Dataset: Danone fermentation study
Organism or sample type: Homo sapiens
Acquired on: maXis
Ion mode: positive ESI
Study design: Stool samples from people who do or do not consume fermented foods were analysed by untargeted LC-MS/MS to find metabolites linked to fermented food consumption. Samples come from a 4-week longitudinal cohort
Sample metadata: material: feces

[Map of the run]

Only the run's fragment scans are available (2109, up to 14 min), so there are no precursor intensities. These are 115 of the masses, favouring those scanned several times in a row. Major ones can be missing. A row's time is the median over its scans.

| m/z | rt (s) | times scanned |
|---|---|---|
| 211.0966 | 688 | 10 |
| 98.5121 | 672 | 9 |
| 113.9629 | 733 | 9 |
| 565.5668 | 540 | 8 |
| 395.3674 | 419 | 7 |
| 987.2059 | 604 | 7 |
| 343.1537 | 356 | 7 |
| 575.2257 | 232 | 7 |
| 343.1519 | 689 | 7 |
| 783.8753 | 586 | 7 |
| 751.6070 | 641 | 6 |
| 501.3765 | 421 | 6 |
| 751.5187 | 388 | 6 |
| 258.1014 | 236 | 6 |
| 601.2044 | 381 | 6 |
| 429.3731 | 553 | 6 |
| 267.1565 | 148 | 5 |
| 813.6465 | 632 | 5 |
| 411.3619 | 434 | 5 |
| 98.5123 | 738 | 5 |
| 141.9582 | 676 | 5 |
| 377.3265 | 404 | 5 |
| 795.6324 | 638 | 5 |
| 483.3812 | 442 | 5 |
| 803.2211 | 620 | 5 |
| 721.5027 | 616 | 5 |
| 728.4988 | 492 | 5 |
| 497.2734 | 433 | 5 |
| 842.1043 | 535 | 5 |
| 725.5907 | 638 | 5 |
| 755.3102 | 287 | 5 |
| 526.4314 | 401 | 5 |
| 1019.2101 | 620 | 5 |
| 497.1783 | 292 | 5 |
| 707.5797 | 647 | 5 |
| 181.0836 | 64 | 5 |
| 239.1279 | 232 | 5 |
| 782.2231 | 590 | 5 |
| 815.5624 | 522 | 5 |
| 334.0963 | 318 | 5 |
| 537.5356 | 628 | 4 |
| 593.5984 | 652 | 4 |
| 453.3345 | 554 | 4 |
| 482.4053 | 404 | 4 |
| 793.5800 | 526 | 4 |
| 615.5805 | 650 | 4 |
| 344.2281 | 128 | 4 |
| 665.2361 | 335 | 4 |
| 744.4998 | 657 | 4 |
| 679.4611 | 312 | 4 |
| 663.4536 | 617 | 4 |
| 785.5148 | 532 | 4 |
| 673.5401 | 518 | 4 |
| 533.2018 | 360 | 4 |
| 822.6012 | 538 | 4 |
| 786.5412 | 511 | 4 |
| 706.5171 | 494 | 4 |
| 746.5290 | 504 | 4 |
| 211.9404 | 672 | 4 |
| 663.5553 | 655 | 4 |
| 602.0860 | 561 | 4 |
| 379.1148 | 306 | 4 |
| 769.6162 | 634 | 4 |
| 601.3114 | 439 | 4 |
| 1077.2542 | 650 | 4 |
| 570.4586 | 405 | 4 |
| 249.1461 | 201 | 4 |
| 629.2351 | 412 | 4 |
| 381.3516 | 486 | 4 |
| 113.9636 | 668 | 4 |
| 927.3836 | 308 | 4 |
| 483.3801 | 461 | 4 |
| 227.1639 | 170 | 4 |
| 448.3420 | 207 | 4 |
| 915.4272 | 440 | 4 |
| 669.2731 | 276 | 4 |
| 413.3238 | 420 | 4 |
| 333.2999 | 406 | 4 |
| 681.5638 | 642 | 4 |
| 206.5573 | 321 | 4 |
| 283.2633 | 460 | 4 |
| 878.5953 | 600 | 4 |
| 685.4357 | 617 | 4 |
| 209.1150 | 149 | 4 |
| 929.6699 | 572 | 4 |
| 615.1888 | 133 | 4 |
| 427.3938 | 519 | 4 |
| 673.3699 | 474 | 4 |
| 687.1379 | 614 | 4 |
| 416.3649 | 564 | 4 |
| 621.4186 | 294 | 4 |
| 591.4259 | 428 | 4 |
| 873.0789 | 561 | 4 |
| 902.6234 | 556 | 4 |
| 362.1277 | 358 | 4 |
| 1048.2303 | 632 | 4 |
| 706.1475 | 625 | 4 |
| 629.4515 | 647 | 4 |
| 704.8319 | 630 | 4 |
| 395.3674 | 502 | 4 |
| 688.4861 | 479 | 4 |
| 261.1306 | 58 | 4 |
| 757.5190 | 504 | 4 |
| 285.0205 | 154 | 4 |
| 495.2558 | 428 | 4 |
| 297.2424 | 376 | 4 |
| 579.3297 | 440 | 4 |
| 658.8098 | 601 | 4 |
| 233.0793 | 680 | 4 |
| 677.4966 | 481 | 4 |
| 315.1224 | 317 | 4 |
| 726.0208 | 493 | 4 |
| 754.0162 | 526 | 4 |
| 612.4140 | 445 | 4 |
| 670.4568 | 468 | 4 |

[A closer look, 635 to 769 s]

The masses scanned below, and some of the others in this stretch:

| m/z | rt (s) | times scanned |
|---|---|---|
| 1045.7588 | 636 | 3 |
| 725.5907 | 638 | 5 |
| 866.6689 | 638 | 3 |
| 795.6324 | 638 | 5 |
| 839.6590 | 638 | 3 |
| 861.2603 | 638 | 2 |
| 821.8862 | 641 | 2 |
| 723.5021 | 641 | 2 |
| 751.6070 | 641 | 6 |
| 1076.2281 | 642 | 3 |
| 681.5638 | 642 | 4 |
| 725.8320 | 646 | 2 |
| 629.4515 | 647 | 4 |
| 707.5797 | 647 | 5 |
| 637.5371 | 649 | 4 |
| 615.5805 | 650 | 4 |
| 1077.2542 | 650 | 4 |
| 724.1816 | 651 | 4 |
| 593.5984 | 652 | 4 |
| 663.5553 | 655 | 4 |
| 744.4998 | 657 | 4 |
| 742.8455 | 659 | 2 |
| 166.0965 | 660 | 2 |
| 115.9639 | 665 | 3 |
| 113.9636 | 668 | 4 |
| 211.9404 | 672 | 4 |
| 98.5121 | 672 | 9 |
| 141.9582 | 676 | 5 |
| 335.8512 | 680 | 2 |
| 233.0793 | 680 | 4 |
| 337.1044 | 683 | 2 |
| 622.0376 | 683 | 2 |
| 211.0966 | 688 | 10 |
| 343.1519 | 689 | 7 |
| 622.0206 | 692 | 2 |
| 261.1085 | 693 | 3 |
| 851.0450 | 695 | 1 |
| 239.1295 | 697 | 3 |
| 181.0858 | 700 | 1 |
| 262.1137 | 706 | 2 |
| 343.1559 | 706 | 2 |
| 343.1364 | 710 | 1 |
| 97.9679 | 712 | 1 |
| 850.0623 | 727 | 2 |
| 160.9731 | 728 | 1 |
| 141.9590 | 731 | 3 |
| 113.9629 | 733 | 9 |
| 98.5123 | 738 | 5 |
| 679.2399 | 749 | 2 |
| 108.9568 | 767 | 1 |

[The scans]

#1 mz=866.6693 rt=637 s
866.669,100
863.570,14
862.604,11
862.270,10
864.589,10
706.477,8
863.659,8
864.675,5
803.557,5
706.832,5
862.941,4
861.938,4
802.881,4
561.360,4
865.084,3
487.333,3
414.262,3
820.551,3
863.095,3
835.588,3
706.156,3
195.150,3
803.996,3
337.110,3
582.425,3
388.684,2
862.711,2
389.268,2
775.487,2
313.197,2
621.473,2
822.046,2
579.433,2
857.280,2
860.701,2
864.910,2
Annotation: Tentative composition C48H93NNaO10+. Another ion of the same compound would help confirm this.

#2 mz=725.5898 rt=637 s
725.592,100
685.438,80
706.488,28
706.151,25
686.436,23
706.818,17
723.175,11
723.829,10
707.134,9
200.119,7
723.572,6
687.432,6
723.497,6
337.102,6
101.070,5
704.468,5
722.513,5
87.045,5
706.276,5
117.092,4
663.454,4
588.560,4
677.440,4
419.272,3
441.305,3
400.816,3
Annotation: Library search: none. No confident formula. Small ions: 101.070 C4H9N2O+, 87.045 C4H7O2+.

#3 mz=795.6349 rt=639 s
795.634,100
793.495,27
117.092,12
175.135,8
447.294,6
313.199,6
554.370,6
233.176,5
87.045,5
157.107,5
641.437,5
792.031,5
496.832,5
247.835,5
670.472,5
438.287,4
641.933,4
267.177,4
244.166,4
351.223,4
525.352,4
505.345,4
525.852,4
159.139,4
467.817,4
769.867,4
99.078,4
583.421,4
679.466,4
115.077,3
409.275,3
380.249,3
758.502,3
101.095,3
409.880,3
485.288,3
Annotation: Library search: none. No confident formula. Small ions: 159.139 C9H19O2+, 117.092 C6H13O2+, 87.045 C4H7O2+.

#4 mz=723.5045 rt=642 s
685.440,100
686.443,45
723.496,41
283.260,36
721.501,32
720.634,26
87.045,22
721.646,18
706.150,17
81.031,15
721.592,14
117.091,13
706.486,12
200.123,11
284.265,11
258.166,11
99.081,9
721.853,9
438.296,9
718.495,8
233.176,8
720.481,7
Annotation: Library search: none. No confident formula. Small ions: 117.091 C6H13O2+, 99.081 C6H11O+, 87.045 C4H7O2+.

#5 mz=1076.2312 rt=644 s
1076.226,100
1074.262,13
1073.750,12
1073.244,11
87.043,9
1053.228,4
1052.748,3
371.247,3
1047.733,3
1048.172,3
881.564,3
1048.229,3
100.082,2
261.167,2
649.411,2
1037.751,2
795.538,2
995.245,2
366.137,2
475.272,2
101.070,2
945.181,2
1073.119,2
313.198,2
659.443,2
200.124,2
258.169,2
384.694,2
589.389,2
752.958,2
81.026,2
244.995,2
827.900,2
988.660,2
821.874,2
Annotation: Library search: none. No confident formula. Small ions: 101.070 C4H9N2O+, 87.043 C4H7O2+.

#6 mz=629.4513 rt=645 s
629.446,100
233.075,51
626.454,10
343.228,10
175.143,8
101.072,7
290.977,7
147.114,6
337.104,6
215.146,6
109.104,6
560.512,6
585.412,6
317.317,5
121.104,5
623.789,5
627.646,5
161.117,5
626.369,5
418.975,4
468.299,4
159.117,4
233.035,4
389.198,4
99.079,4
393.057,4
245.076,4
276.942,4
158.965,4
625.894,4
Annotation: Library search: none. No confident formula. Small ions: 159.117 C12H15+, 101.072 C4H9N2O+.

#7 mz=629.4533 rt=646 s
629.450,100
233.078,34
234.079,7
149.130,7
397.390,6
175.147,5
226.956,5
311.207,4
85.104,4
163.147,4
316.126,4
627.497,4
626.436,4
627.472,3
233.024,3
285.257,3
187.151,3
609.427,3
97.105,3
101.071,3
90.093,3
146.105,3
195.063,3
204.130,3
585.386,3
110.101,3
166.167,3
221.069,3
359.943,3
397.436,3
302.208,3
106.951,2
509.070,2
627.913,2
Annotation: Tentative composition C35H66O7P+.

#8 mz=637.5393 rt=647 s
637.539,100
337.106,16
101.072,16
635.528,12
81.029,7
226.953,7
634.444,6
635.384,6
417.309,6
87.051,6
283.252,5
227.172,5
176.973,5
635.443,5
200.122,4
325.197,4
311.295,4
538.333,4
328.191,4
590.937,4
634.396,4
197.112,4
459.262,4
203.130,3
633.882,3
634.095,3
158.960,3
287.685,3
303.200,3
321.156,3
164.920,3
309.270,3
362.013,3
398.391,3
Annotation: Likely inorganic or metal-containing ion. This scan alone may not settle the call. Confidence 0.78.

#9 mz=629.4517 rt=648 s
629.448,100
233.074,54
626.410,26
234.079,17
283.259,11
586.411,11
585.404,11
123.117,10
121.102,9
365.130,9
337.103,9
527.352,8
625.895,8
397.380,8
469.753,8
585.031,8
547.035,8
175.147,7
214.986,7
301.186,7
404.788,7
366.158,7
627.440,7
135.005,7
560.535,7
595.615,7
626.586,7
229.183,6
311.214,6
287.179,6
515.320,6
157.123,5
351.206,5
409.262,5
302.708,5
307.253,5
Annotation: Tentative composition C37H61N2O6+. This scan alone may not settle the call.

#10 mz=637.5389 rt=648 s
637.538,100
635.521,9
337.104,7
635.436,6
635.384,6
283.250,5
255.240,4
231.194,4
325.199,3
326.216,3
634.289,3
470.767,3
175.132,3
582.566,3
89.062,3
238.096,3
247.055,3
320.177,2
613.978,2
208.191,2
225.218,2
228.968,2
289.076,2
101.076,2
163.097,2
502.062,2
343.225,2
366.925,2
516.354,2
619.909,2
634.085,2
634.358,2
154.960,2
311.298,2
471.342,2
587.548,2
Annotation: Likely inorganic or metal-containing ion. This scan alone may not settle the call. Confidence 0.77.

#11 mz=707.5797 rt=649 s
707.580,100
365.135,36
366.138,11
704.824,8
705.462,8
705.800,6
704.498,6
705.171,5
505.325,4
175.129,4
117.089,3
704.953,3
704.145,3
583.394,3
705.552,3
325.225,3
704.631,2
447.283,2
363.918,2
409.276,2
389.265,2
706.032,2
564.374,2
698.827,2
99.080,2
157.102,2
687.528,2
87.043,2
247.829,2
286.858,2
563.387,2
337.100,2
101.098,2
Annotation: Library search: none. No confident formula. Small ions: 157.102 C12H13+, 87.043 C4H7O2+.

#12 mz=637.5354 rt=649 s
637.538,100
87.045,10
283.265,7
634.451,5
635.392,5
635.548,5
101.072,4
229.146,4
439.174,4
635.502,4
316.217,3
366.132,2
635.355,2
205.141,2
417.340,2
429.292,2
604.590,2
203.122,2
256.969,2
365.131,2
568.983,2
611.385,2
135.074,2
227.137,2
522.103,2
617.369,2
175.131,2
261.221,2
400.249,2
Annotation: Likely inorganic or metal-containing ion. This scan alone may not settle the call. Confidence 0.75.

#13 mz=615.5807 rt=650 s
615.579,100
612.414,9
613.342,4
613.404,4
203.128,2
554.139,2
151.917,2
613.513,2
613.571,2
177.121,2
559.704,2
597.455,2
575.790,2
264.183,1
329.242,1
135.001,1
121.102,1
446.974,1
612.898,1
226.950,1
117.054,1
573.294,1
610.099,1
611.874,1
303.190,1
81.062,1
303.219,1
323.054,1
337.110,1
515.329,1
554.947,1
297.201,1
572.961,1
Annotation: Tentative composition C38H76N2NaO2+. Another ion of the same compound would help confirm this.

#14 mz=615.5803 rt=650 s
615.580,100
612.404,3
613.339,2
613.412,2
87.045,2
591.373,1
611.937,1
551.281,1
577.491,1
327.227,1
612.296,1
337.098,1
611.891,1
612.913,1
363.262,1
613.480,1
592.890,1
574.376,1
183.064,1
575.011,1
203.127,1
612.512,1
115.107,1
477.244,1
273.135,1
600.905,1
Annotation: Tentative composition C38H76N2NaO2+. Another ion of the same compound would help confirm this.

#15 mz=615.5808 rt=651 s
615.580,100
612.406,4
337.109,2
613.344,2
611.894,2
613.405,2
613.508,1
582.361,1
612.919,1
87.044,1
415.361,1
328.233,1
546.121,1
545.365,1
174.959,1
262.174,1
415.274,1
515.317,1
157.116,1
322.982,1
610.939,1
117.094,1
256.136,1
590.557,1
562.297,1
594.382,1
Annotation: Tentative composition C38H76N2NaO2+. Another ion of the same compound would help confirm this.

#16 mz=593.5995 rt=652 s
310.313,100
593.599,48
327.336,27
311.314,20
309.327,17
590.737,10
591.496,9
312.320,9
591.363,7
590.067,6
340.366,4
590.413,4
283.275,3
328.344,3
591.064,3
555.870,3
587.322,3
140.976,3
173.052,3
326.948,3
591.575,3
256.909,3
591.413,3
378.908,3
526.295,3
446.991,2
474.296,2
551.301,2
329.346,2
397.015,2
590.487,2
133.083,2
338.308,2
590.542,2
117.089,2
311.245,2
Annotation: Composition C38H77N2O2+; not identified further. This scan alone may not settle the call.

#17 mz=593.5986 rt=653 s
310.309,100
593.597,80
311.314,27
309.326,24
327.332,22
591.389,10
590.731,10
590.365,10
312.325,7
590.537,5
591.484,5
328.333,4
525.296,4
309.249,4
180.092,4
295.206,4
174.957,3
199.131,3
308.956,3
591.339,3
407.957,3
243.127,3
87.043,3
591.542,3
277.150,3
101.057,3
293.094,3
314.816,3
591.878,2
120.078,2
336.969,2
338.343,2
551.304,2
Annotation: [M+H]+ of C38H76N2O2; a weak lead is CCCCCCCCCCCCCCCCCC(=O)NCCNC(=O)CCCCCCCCCCCCCCCCC or something close to it. This scan alone may not settle the call. Confidence 0.62.
Peak assignments:
- 309.326 = C20H41N2+
- 310.309 = C20H40NO+
- 312.325 = C20H42NO+
- 593.597 = C38H77N2O2+ precursor

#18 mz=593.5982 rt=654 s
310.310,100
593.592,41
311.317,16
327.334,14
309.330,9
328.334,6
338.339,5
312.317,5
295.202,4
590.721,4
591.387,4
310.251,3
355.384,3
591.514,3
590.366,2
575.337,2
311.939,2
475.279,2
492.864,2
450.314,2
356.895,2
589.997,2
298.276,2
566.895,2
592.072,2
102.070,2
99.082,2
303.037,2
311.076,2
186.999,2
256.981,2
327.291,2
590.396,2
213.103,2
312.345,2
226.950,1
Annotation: [M+H]+ of C38H76N2O2; a weak lead is CCCCCCCCCCCCCCCCCC(=O)NCCNC(=O)CCCCCCCCCCCCCCCCC or something close to it. This scan alone may not settle the call. Confidence 0.62.
Peak assignments:
- 310.310 = C20H40NO+
- 593.592 = C38H77N2O2+ precursor

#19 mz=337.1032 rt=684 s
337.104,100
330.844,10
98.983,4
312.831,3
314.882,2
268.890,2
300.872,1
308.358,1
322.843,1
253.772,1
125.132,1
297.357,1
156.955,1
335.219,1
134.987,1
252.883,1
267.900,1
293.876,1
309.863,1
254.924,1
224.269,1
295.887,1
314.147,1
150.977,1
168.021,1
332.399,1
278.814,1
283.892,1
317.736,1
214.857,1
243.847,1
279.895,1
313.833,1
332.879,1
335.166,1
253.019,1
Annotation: Tentative composition C18H18NaO5+. Another ion of the same compound would help confirm this.

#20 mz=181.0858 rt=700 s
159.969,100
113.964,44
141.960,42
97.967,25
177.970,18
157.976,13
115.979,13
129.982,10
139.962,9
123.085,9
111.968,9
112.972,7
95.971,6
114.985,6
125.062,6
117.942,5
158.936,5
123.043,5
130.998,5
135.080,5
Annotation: Likely inorganic or metal-containing ion. Confidence 0.80.

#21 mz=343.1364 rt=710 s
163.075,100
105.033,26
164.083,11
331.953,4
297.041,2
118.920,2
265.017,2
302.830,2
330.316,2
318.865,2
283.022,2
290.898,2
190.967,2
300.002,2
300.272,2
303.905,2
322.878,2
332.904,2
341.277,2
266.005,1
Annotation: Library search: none. Ranked ion formulas (unconfirmed): C20H23O3S+ 0.40.

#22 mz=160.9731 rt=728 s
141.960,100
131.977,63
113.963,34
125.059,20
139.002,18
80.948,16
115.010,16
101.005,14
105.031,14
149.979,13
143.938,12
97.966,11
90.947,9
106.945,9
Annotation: Likely inorganic or metal-containing ion. Confidence 0.65.

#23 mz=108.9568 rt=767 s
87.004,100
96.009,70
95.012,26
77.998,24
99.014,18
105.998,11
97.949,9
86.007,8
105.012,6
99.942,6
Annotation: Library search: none. No confident formula.

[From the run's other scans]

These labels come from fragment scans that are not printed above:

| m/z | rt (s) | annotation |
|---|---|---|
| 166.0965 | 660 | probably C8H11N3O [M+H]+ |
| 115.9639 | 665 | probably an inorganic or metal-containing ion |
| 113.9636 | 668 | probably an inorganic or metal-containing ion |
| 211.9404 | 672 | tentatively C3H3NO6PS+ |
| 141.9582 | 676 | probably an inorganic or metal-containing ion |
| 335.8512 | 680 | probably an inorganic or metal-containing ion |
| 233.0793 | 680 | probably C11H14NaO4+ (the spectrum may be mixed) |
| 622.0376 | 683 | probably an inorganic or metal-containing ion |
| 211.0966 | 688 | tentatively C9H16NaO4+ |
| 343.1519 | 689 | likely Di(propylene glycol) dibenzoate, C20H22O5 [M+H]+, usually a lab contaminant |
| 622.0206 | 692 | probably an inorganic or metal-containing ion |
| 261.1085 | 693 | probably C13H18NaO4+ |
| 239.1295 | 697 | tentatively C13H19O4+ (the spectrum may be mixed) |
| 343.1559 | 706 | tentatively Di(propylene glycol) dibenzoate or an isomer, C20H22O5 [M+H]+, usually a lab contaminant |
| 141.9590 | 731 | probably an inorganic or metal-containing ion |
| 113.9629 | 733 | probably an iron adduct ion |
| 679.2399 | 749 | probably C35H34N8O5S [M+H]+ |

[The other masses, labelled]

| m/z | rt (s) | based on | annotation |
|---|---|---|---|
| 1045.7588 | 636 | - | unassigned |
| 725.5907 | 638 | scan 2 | unassigned |
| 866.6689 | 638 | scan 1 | tentatively C48H93NNaO10+ |
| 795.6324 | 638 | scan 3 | unassigned |
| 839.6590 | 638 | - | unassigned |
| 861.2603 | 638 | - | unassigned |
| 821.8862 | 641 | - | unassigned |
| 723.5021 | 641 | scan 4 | unassigned |
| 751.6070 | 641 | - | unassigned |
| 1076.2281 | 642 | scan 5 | unassigned |
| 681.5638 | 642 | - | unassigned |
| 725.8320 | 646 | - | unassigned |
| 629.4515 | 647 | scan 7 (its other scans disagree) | tentatively C35H66O7P+ |
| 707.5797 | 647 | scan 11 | unassigned |
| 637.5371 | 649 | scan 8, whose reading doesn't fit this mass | unassigned |
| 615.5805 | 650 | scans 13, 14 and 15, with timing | probably [M+Na]+ of the molecule that gives 593.5984 (C38H76N2O2), usually a lab contaminant |
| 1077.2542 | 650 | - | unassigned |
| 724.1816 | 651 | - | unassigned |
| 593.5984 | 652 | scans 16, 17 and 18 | tentatively CCCCCCCCCCCCCCCCCC(=O)NCCNC(=O)CCCCCCCCCCCCCCCCC or an isomer, C38H76N2O2 [M+H]+, usually a lab contaminant |
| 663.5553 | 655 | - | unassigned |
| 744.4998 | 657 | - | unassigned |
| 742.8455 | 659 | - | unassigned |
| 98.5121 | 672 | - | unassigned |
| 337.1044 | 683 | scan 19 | tentatively C18H18NaO5+ |
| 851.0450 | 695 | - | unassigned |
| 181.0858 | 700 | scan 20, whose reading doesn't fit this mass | unassigned |
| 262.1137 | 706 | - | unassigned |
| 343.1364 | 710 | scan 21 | unassigned |
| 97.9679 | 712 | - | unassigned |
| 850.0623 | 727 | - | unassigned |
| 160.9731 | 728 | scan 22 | probably an inorganic or metal-containing ion |
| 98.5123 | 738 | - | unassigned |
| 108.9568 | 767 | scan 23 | unassigned |

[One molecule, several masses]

- At 652 s, 2 masses probably come from one molecule, tentatively CCCCCCCCCCCCCCCCCC(=O)NCCNC(=O)CCCCCCCCCCCCCCCCC or an isomer (C38H76N2O2), usually a lab contaminant: 593.5984 [M+H]+ and 615.5805 [M+Na]+.